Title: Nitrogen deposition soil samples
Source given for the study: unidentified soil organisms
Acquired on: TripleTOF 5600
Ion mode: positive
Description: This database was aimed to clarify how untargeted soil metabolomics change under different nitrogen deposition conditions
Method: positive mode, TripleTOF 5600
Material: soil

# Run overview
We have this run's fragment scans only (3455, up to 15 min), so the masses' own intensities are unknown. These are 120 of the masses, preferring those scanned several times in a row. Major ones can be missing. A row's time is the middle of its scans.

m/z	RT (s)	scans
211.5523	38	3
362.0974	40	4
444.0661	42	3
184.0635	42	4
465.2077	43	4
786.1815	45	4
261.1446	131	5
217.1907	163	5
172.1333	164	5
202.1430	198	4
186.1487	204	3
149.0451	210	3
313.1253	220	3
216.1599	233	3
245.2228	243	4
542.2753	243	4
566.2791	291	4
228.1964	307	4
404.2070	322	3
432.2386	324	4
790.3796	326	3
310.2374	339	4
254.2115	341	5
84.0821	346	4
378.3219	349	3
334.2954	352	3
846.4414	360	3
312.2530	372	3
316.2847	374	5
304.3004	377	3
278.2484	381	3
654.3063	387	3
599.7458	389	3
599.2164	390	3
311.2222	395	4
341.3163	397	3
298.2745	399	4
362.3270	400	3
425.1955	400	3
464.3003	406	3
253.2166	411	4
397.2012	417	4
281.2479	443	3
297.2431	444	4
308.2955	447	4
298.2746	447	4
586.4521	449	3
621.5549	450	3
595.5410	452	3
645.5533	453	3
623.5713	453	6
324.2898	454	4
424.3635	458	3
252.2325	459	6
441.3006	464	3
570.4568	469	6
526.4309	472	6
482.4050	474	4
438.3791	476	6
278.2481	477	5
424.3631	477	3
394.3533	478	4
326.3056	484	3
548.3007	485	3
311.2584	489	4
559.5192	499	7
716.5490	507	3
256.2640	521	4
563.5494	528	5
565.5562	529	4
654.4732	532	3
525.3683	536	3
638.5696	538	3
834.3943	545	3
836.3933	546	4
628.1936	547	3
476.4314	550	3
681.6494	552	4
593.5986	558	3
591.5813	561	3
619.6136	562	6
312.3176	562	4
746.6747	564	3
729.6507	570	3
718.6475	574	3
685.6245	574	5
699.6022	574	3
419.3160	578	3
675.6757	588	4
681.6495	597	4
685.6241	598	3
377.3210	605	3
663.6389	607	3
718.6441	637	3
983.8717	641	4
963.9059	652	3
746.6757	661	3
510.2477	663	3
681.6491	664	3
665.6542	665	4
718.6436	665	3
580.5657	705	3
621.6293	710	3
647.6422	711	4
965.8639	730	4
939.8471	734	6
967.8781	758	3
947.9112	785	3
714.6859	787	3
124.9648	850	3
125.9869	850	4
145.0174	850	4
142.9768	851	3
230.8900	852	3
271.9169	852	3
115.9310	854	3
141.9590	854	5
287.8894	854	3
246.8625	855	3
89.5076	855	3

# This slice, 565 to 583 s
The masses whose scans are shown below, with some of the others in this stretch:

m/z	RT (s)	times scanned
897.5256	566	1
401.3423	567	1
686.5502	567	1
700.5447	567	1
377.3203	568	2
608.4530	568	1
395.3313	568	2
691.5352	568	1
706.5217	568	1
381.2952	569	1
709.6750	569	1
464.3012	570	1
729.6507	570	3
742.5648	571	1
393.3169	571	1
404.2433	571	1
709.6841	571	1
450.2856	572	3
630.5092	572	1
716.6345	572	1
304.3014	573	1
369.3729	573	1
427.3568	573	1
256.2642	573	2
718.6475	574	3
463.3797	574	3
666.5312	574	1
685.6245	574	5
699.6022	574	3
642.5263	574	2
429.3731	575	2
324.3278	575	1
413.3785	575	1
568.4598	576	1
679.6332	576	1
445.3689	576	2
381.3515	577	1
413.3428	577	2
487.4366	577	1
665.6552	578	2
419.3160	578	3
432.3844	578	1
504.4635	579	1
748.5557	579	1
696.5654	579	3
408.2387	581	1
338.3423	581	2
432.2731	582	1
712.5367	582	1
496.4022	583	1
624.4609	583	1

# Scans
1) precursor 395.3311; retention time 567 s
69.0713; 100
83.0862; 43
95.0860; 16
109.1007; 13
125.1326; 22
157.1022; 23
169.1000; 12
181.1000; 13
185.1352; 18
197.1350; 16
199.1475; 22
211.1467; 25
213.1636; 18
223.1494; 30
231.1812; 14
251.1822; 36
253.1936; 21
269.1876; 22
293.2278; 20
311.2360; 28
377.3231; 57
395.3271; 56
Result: C28H43O+; most likely C28H42O as [M+H]+. No structure assigned. Confidence 0.74. Likely class: Steroids and steroid derivatives.
Possible structures (probability): CC(C)C(C)C=CC(C)C1CC=C2C3=C(CCC21C)C1(C)CCC(O)CC1=CC3 as [M+H]+ (34%) | Cerevisterol, CC(C)C(C)C=CC(C)C1CCC2C3=CC(O)C4(O)CC(O)CCC4(C)C3CCC21C as [M+H-2H2O]+ (14%) | other (52%)
Fragment ions: 395.3271 C28H43O+ (precursor) | 377.3231 C28H41+ (H2O lost) | 311.2360 C22H31O+ (C6H12 lost) | 293.2278 C22H29+ | 253.1936 C19H25+ | 251.1822 C19H23+ | 223.1494 C17H19+ | 213.1636 C16H21+ | 211.1467 C16H19+ | 199.1475 C15H19+ | 181.1000 C14H13+ | 169.1000 C13H13+ | 157.1022 C12H13+ | 125.1326 C9H17+ | 109.1007 C8H13+ | 95.0860 C7H11+ | 83.0862 C6H11+ | 69.0713 C5H9+

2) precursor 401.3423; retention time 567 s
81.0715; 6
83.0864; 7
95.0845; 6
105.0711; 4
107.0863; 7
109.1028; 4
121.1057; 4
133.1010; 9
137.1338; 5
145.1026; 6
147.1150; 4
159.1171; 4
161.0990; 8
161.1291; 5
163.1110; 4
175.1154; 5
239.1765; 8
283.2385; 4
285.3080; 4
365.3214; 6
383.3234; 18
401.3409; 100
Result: Ion formula C27H45O2+; adduct and structure open.

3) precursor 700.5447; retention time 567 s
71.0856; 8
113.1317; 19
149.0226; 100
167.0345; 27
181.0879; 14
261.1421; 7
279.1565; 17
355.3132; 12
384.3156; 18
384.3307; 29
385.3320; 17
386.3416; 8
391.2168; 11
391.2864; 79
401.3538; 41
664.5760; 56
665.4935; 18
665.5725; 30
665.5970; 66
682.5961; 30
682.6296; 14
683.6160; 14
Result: Low-mass fragments fit 113.1317 C8H17+, 71.0856 C5H11+. No confident formula. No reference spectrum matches.

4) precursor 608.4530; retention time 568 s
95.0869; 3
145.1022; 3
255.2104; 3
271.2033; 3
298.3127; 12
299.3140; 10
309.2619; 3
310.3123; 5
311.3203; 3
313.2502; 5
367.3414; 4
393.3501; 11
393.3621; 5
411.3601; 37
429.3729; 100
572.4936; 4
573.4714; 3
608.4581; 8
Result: C35H62NO7+; most likely C35H58O7 as [M+NH4]+. No structure assigned. Confidence 0.84.
Fragment ions: 608.4581 C35H62NO7+ (precursor) | 429.3729 C29H49O2+ | 411.3601 C29H47O+ | 310.3123 C20H40NO+ | 298.3127 C19H40NO+

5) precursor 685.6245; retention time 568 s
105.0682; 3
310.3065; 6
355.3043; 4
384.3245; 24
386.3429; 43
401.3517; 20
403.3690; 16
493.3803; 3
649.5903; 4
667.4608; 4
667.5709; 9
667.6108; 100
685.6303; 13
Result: C44H81N2O3+; most likely C44H80N2O3 as [M+H]+. No structure assigned. Confidence 0.86. Likely class: Fatty Acyls.
Possible structures for C44H80N2O3 [M+H]+ (probability): CCCCCCCCCCCCCCCCCC(=O)NCc1cccc(CNC(=O)CCCCCCCCCCC(O)CCCCCC)c1 (23%) | CCCCCCCCCCCCCCCCCC(=O)NCc1cccc(CNC(=O)CCCCCCCCCCCCCCCCCO)c1 (in silico) (3%) | other (74%)
Fragment ions: 685.6303 C44H81N2O3+ (precursor) | 667.6108 C44H79N2O2+ (H2O lost) | 403.3690 C26H47N2O+ | 401.3517 C26H45N2O+ | 386.3429 C26H44NO+ | 384.3245 C26H42NO+

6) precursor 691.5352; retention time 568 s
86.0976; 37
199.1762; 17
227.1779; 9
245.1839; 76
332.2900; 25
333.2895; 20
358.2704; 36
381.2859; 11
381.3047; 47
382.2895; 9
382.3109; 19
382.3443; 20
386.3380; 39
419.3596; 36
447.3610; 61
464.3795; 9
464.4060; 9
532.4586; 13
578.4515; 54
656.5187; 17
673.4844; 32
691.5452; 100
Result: Low-mass fragments fit 86.0976 C5H12N+. No confident formula. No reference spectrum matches.

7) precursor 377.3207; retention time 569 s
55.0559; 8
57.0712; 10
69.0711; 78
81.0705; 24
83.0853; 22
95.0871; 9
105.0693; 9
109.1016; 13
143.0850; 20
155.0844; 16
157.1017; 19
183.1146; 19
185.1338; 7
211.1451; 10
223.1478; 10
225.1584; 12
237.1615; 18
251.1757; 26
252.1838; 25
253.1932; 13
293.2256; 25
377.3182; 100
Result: Comes out with scan 1, and the two masses fit one molecule, C28H42O, as [M+H]+ there and [M+H-H2O]+ here. That would make the ion C28H41+.
Possible structures for C28H44O2 [M+H-2H2O]+ (probability): 5,6-Epoxyergosterol, CC(C)C(C)C=CC(C)C1CCC2C3=CC4OC45CC(O)CCC5(C)C3CCC21C (11%) | CC(C)C(C)C=CC(C)C1CCC2C3=CCC4(O)CC(O)CCC4(C)C3=CCC21C (in silico) (4%) | CC(C)C(C)C=CC(C)C1CCC2C3=CC(O)C4=CC(O)CCC4(C)C3CCC21C (in silico) (4%) | other (81%)
Fragment ions: 377.3182 C28H41+ (precursor) | 293.2256 C22H29+ (C6H12 lost) | 223.1478 C17H19+ | 185.1338 C14H17+ | 157.1017 C12H13+ | 155.0844 C12H11+ | 143.0850 C11H11+ | 109.1016 C8H13+ | 105.0693 C8H9+ | 95.0871 C7H11+ | 83.0853 C6H11+ | 81.0705 C6H9+ | 69.0711 C5H9+ | 57.0712 C4H9+

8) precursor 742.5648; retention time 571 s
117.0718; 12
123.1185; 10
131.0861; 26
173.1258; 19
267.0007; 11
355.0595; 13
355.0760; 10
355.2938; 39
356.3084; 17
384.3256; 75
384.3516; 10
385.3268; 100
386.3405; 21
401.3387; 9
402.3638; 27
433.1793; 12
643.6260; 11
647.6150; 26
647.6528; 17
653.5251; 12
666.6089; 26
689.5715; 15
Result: Low-mass fragments fit 131.0861 C10H11+, 123.1185 C9H15+. No confident formula. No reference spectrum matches.

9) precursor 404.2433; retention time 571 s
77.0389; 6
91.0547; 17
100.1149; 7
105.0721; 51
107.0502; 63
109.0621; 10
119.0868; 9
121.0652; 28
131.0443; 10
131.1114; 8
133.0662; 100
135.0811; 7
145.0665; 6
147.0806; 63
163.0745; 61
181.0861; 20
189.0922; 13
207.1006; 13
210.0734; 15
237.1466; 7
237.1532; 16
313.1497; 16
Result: C23H34NO5+; most likely C23H33NO5 as [M+H]+. No structure assigned. Confidence 0.87.
Fragment ions: 207.1006 C12H15O3+ | 189.0922 C12H13O2+ | 181.0861 C10H13O3+ | 163.0745 C10H11O2+ | 147.0806 C10H11O+ | 145.0665 C10H9O+ | 135.0811 C9H11O+ | 133.0662 C9H9O+ | 121.0652 C8H9O+ | 119.0868 C9H11+ | 107.0502 C7H7O+ | 91.0547 C7H7+ | 77.0389 C6H5+

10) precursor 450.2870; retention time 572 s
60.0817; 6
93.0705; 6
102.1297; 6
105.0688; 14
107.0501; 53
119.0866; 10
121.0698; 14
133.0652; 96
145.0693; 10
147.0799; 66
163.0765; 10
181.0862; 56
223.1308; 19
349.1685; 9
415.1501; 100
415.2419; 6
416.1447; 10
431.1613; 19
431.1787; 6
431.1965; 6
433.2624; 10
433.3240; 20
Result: C25H40NO6+; most likely C25H36O6 as [M+NH4]+. No structure assigned. Confidence 0.94. Likely class: Benzene and substituted derivatives.
Fragment ions: 433.2624 C25H37O6+ (NH3 lost) | 349.1685 C19H25O6+ | 181.0862 C10H13O3+ | 163.0765 C10H11O2+ | 147.0799 C10H11O+ | 133.0652 C9H9O+ | 119.0866 C9H11+ | 107.0501 C7H7O+ | 105.0688 C8H9+ | 93.0705 C7H9+

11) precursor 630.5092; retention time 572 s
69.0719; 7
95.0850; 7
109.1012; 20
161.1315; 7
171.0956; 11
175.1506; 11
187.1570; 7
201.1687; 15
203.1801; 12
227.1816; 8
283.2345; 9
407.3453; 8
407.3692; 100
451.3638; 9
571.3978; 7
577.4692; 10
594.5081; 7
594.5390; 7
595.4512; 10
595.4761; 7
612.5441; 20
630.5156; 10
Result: Ion formula probably C39H68NO5+. Confidence 0.57.
Fragment ions: 630.5156 C39H68NO5+ (precursor) | 595.4761 C39H63O4+ (H2O + NH3 lost) | 407.3692 C30H47+ | 227.1816 C17H23+ | 203.1801 C15H23+ | 161.1315 C12H17+ | 109.1012 C8H13+ | 95.0850 C7H11+

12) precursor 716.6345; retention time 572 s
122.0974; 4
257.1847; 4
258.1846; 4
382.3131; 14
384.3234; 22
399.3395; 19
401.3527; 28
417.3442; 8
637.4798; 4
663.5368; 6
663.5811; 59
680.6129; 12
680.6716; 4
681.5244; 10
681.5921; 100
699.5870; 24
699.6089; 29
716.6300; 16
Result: Mass differences fit NH3 to 699.6089, 2 H2O to 680.6129. No confident formula. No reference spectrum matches.

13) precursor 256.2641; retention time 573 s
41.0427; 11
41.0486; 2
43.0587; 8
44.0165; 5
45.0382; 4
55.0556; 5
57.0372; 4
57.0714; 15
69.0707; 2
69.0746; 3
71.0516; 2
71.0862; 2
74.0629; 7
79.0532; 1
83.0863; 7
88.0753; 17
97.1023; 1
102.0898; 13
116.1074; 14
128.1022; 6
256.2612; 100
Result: Low-mass fragments fit 97.1023 C7H13+, 88.0753 C4H10NO+, 83.0863 C6H11+, 71.0862 C5H11+, 69.0707 C5H9+, 57.0714 C4H9+, 55.0556 C4H7+. Ranked ion formulas (unconfirmed): C16H34NO+, score 0.31. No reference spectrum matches.

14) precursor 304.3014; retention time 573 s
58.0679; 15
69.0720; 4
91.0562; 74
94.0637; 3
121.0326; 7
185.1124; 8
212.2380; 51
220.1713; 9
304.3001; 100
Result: Ion formula probably C21H38N+. This scan alone may not settle the call.

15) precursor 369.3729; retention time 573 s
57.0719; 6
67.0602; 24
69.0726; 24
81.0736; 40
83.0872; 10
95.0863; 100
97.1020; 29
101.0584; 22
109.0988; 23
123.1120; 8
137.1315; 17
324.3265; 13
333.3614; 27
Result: Ion formula C24H49O2+; adduct and structure open. This scan alone may not settle the call.

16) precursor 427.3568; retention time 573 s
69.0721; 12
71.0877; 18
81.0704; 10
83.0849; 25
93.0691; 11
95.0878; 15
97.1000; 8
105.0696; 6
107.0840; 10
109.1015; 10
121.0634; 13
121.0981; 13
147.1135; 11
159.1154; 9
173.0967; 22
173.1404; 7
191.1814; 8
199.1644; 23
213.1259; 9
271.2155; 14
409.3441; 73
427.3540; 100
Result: Ion formula C29H47O2+; adduct and structure open. Confidence 0.96.
Fragment ions: 427.3540 C29H47O2+ (precursor) | 409.3441 C29H45O+ (H2O lost) | 213.1259 C15H17O+ | 191.1814 C14H23+ | 173.0967 C12H13O+ | 109.1015 C8H13+ | 105.0696 C8H9+ | 97.1000 C7H13+ | 93.0691 C7H9+ | 83.0849 C6H11+ | 81.0704 C6H9+

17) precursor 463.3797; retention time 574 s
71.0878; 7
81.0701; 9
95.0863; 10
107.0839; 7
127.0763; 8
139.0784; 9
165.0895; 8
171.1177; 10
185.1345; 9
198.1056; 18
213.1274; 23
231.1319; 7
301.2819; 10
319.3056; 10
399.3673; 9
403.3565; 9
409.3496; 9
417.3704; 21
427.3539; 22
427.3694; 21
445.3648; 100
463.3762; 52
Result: Ion formula probably C29H51O4+. Confidence 0.59.
Fragment ions: 463.3762 C29H51O4+ (precursor) | 445.3648 C29H49O3+ (H2O lost) | 417.3704 C28H49O2+ (CH2O2 lost) | 409.3496 C29H45O+ (3 H2O lost) | 403.3565 C27H47O2+ (C2H4O2 lost) | 213.1274 C15H17O+ | 185.1345 C14H17+ | 171.1177 C13H15+ | 127.0763 C7H11O2+ | 95.0863 C7H11+ | 81.0701 C6H9+

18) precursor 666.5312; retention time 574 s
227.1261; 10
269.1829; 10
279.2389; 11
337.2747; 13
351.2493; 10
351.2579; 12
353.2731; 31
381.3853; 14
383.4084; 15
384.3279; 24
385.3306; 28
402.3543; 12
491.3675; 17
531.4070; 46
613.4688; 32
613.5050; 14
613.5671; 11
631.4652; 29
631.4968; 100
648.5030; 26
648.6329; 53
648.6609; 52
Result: Mass differences fit H2O + NH3 to 631.4968. No confident formula. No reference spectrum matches.

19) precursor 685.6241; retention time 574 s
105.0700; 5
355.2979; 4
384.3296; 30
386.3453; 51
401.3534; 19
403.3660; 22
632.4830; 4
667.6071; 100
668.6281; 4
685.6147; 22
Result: C44H81N2O3+; most likely C44H80N2O3 as [M+H]+. No structure assigned. Confidence 0.88. Likely class: Fatty Acyls.
Possible structures for C44H80N2O3 [M+H]+ (probability): CCCCCCCCCCCCCCCCCC(=O)NCc1cccc(CNC(=O)CCCCCCCCCCC(O)CCCCCC)c1 (23%) | CCCCCCCCCCCCCCCCCC(=O)NCc1cccc(CNC(=O)CCCCCCCCCCCCCCCCCO)c1 (in silico) (3%) | other (74%)
Fragment ions: 403.3660 C26H47N2O+ | 401.3534 C26H45N2O+ | 386.3453 C26H44NO+ | 384.3296 C26H42NO+ | 105.0700 C8H9+

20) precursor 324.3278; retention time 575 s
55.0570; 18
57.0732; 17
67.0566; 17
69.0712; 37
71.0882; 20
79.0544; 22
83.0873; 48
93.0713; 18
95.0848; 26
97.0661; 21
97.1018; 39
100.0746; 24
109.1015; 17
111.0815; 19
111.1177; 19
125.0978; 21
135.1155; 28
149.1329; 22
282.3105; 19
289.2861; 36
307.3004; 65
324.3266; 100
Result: Likely the lipid FA 21:1 amide (C21H41NO, [M+H]+). Confidence 0.73.
Fragment ions: 324.3266 C21H42NO+ (precursor) | 307.3004 C21H39O+ (NH3 lost) | 149.1329 C11H17+ | 125.0978 C8H13O+ | 111.1177 C8H15+ | 111.0815 C7H11O+ | 109.1015 C8H13+ | 100.0746 C5H10NO+ | 97.1018 C7H13+ | 97.0661 C6H9O+ | 95.0848 C7H11+ | 93.0713 C7H9+ | 79.0544 C6H7+ | 69.0712 C5H9+

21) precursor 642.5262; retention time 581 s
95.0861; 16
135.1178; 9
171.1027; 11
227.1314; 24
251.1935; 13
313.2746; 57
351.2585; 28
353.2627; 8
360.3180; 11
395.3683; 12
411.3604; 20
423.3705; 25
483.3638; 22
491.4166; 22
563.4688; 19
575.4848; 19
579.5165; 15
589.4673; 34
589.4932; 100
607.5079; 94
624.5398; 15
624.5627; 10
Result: Low-mass fragments fit 135.1178 C10H15+, 95.0861 C7H11+. No confident formula. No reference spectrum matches.

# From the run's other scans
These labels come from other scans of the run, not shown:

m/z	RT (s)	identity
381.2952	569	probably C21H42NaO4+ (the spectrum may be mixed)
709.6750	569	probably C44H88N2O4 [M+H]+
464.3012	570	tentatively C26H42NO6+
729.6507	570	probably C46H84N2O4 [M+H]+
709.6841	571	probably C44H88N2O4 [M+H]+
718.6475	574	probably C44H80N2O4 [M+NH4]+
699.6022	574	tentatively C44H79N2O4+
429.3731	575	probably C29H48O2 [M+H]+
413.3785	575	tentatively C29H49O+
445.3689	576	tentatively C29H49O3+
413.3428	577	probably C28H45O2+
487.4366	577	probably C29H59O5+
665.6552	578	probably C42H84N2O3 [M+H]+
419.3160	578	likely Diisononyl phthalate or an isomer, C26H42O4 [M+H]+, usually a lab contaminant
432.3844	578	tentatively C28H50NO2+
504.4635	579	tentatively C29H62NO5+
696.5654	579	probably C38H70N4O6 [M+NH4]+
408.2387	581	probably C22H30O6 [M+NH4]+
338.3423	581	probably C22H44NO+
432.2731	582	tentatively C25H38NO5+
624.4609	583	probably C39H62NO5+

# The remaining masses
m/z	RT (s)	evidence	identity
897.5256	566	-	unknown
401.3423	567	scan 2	probably C27H45O2+
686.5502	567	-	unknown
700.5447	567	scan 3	unknown
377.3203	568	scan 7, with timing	probably [M+H-H2O]+ of the molecule that gives 395.3313 (C28H42O)
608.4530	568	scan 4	probably C35H58O7 [M+NH4]+
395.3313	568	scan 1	probably C28H42O [M+H]+
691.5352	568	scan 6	unknown
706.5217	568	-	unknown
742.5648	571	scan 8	unknown
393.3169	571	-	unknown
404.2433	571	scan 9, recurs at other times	probably C23H33NO5 [M+H]+ (perhaps background, or a peak's tail)
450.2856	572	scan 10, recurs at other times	probably C25H36O6 [M+NH4]+ (perhaps background, or a peak's tail)
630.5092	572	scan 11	tentatively C39H68NO5+
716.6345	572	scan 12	unknown
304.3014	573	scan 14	tentatively C21H38N+
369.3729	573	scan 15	probably C24H49O2+
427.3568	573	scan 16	C29H47O2+
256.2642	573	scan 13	unknown
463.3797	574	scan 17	tentatively C29H51O4+
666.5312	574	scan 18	unknown
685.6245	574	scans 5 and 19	probably C44H80N2O3 [M+H]+
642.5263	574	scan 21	unknown
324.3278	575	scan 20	likely FA 21:1 amide, C21H41NO [M+H]+
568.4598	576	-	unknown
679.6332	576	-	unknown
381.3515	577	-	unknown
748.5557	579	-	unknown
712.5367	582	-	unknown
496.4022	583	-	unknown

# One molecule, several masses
- At 568 s, 2 masses probably come from one molecule, C28H42O: 395.3313 [M+H]+ and 377.3203 [M+H-H2O]+.